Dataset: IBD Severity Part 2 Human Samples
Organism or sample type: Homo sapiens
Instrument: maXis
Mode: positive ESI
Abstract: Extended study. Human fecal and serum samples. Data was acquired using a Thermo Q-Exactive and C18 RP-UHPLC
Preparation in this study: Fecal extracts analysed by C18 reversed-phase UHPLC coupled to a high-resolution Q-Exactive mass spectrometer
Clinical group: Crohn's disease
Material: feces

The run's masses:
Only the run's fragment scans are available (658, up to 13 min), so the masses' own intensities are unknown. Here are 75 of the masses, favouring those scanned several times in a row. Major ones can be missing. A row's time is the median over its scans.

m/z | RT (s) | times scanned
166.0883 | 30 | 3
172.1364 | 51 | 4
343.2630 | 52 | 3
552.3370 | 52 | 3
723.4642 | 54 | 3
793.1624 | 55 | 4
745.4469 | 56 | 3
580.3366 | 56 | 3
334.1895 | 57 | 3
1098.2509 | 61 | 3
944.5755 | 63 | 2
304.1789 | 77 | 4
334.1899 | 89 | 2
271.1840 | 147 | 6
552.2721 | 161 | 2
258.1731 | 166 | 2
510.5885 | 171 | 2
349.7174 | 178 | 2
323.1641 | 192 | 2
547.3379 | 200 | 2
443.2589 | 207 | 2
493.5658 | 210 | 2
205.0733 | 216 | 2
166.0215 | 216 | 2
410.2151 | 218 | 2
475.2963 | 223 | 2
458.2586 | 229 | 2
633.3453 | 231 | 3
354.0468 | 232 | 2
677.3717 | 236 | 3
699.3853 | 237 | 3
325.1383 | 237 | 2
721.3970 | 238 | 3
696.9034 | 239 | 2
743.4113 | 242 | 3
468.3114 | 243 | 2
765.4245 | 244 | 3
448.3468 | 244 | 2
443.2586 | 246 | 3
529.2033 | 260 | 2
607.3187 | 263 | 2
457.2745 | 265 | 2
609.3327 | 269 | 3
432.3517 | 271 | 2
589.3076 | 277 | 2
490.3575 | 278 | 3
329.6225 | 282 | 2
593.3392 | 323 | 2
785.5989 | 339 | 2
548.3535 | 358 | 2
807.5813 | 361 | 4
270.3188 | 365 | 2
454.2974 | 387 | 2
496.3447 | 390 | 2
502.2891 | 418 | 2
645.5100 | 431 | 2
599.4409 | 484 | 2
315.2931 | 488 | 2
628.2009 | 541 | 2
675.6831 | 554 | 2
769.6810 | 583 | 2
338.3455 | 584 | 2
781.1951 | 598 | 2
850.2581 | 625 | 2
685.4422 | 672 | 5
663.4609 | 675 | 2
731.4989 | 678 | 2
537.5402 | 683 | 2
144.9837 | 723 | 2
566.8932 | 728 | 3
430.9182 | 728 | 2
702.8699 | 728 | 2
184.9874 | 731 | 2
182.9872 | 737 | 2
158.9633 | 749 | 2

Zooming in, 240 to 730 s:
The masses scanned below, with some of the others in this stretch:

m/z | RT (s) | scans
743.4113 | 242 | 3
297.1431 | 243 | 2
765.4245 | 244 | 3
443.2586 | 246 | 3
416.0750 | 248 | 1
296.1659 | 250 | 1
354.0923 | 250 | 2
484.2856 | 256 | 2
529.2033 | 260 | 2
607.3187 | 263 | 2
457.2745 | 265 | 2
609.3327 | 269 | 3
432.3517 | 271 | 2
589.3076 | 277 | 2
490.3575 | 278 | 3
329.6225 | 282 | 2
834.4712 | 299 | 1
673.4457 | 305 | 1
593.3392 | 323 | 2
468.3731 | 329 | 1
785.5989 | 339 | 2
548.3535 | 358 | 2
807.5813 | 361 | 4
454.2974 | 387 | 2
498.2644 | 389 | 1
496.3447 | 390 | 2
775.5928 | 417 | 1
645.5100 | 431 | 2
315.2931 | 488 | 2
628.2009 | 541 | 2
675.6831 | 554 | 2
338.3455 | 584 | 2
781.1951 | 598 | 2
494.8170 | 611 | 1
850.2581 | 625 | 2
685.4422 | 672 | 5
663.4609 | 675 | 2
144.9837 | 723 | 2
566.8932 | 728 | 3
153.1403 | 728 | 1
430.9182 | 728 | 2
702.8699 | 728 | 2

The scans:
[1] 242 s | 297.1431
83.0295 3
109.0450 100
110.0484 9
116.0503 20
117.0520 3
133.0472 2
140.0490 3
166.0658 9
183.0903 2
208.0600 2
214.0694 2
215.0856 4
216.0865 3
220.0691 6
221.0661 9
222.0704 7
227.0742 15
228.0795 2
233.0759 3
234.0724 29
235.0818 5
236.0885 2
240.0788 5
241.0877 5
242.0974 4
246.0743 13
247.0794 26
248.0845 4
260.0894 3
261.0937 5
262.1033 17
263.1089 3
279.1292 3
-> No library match. Ranked ion formulas (unconfirmed): C18H18FN2O+, score 0.54. If right, neutral C18H17FN2O, [M+H]+. Assuming C18H18FN2O+: fragments: 242.0974 C15H13FNO+, 222.0704 C15H9FN+, 215.0856 C14H12FO+, 166.0658 C9H9FNO+, 116.0503 C5H7FNO+, 109.0450 C7H6F+.

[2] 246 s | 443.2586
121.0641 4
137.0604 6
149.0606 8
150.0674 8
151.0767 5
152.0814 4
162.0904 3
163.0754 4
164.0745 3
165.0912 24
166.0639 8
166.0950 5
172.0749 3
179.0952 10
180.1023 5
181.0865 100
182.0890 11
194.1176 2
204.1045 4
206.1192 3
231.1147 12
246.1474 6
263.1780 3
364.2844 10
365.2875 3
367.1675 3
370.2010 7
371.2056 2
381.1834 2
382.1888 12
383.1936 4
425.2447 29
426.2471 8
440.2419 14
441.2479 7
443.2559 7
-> Ion formula probably C25H35N2O5+. This scan alone may not settle the call.

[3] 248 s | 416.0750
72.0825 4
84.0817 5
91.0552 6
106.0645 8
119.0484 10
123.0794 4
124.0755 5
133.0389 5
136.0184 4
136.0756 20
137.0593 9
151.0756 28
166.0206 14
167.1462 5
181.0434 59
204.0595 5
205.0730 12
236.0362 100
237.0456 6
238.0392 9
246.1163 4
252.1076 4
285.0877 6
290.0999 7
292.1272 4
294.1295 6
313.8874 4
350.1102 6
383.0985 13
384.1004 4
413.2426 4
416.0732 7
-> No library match. Ranked ion formulas (unconfirmed): C16H16F2N3O6S+, score 0.12. Fragments with one fitting formula: 137.0593 C8H9O2+, 136.0756 C8H10NO+, 124.0755 C7H10NO+, 106.0645 C7H8N+.

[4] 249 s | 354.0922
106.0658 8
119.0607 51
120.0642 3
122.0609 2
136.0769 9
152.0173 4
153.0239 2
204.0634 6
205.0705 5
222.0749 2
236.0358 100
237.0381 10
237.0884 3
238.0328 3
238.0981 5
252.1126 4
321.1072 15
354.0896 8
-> The ion is C16H15F3N3OS+.

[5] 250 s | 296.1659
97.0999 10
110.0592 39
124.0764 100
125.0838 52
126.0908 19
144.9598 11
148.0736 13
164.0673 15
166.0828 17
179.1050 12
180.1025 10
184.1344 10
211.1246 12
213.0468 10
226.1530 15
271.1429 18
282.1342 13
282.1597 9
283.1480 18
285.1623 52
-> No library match. Formula: undetermined. Fragments with one fitting formula: 126.0908 C7H12NO+, 97.0999 C7H13+.

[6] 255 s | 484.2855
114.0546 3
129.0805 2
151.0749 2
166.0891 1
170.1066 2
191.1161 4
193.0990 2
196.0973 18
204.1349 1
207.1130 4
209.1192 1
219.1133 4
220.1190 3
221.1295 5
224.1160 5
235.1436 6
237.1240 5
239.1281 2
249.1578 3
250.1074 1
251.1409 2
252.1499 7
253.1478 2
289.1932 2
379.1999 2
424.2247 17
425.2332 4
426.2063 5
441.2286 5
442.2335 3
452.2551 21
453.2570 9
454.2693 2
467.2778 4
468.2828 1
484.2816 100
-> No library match. Formula: undetermined. Fragments with one fitting formula: 151.0749 C9H11O2+, 114.0546 C5H8NO2+.

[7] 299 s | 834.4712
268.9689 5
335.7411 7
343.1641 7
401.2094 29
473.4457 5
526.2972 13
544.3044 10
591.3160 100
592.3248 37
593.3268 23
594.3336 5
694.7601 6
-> [M+Na]+ of C43H65N5O10; a weak lead is Telithromycin, CCC1OC(=O)C(C)C(=O)C(C)C(OC2OC(C)CC(N(C)C)C2O)C(C)(OC)CC(C)C(=O)C(C)C2N(CCCCn3cnc(-c4cccnc4)c3)C(=O)OC12C or something close to it. Confidence 0.56.
Possible structures for C43H65N5O10 [M+Na]+ (probability): Telithromycin, CCC1OC(=O)C(C)C(=O)C(C)C(OC2OC(C)CC(N(C)C)C2O)C(C)(OC)CC(C)C(=O)C(C)C2N(CCCCn3cnc(-c4cccnc4)c3)C(=O)OC12C: 0.34; other: 0.66
Peaks: 592.3248 C35H46NO7+; 591.3160 C33H43N4O6+; 473.4457 C31H57N2O+

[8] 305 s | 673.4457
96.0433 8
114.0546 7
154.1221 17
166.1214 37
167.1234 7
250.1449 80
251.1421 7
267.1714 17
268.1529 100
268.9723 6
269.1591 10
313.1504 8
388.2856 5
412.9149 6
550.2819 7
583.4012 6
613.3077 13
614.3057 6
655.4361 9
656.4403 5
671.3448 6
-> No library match. Formula: undetermined. Fragments with one fitting formula: 154.1221 C9H16NO+, 114.0546 C5H8NO2+.

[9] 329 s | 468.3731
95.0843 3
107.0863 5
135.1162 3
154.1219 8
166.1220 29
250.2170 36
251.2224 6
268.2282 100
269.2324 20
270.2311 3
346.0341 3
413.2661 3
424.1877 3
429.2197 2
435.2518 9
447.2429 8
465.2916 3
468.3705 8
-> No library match. Formula: undetermined. Fragments with one fitting formula: 166.1220 C10H16NO+, 154.1219 C9H16NO+.

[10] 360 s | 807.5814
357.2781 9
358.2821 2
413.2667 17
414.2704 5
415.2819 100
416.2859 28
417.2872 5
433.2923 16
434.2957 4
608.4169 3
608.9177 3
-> The ion is C48H80NaO8+. Confidence 1.00. Likely class: Steroids and steroid derivatives.
Peaks: 433.2923 C26H41O5+; 415.2819 C26H39O4+; 413.2667 C26H37O4+; 357.2781 C24H37O2+

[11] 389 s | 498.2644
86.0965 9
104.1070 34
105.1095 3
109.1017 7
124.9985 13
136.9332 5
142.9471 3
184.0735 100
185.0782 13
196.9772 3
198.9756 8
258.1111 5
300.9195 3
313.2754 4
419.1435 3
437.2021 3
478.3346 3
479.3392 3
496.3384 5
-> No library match. Formula: undetermined. Fragments with one fitting formula: 104.1070 C5H14NO+, 86.0965 C5H12N+.

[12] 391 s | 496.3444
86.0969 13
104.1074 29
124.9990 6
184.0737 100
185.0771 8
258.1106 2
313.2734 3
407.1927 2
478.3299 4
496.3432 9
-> Level 3: LPC 16:0 | C24H50NO7P | [M+H]+. The spectrum gives chain length, not branching or attachment site.
Peaks: 124.9990 C2H6O4P+; 104.1074 C5H14NO+; 86.0969 C5H12N+

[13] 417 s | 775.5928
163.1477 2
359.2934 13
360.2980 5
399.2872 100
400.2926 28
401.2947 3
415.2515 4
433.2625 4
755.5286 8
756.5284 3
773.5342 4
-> The ion is C48H80NaO6+. Confidence 1.00. Likely class: Steroids and steroid derivatives.
Peaks: 399.2872 C26H39O3+; 359.2934 C24H39O2+

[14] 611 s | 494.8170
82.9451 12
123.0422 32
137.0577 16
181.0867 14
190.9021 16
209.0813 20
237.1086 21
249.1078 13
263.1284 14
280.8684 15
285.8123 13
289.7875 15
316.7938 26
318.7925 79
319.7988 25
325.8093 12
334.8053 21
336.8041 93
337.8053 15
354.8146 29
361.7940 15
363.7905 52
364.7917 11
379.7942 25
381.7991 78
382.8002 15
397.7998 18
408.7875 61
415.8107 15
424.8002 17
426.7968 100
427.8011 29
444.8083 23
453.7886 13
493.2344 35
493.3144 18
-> Likely inorganic or metal-containing ion. Confidence 0.80.

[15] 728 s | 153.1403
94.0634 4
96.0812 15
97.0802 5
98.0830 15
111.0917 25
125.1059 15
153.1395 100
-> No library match. Formula: undetermined. Losses from the precursor: C2H4 to 125.1059, C3H6 to 111.0917. Fragments with one fitting formula: 111.0917 C6H11N2+.

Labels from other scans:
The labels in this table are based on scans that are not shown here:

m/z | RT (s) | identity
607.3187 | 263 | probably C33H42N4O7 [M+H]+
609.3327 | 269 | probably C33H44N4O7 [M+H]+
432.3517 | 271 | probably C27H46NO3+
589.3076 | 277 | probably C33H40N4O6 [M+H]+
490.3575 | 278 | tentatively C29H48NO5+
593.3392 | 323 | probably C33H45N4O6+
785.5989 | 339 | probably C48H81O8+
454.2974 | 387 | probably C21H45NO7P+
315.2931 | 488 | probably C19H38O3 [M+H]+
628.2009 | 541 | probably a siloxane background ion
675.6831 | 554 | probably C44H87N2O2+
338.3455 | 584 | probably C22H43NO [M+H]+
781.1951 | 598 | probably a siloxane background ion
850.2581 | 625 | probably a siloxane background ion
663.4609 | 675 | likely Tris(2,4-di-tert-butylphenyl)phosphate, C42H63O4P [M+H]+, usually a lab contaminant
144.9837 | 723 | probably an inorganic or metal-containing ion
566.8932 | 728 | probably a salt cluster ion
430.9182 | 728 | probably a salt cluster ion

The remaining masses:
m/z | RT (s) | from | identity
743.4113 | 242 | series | likely an ethoxylated polymer, in a series with steps of C2H4O
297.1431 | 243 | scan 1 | not assigned
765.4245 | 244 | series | likely an ethoxylated polymer, in a series with steps of C2H4O
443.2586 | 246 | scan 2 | tentatively C25H35N2O5+
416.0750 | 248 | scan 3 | not assigned
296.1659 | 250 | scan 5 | not assigned
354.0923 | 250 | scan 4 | probably C16H15F3N3OS+
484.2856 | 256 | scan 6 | not assigned
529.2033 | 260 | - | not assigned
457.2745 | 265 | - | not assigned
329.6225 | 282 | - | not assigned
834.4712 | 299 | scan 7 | tentatively Telithromycin or an isomer, C43H65N5O10 [M+Na]+
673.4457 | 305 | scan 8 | not assigned
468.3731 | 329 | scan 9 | not assigned
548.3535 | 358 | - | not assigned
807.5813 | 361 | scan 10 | C48H80NaO8+
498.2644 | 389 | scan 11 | not assigned
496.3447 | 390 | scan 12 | LPC 16:0, C24H50NO7P [M+H]+
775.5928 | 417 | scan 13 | C48H80NaO6+
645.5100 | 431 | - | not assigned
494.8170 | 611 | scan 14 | probably an inorganic or metal-containing ion
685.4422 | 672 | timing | probably [M+Na]+ of the molecule that gives 663.4609 (likely Tris(2,4-di-tert-butylphenyl)phosphate), usually a lab contaminant
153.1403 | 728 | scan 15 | not assigned
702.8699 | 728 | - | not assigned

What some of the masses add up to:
- At 675 s, 2 masses probably come from one molecule, likely Tris(2,4-di-tert-butylphenyl)phosphate (C42H63O4P), usually a lab contaminant: 663.4609 [M+H]+ and 685.4422 [M+Na]+.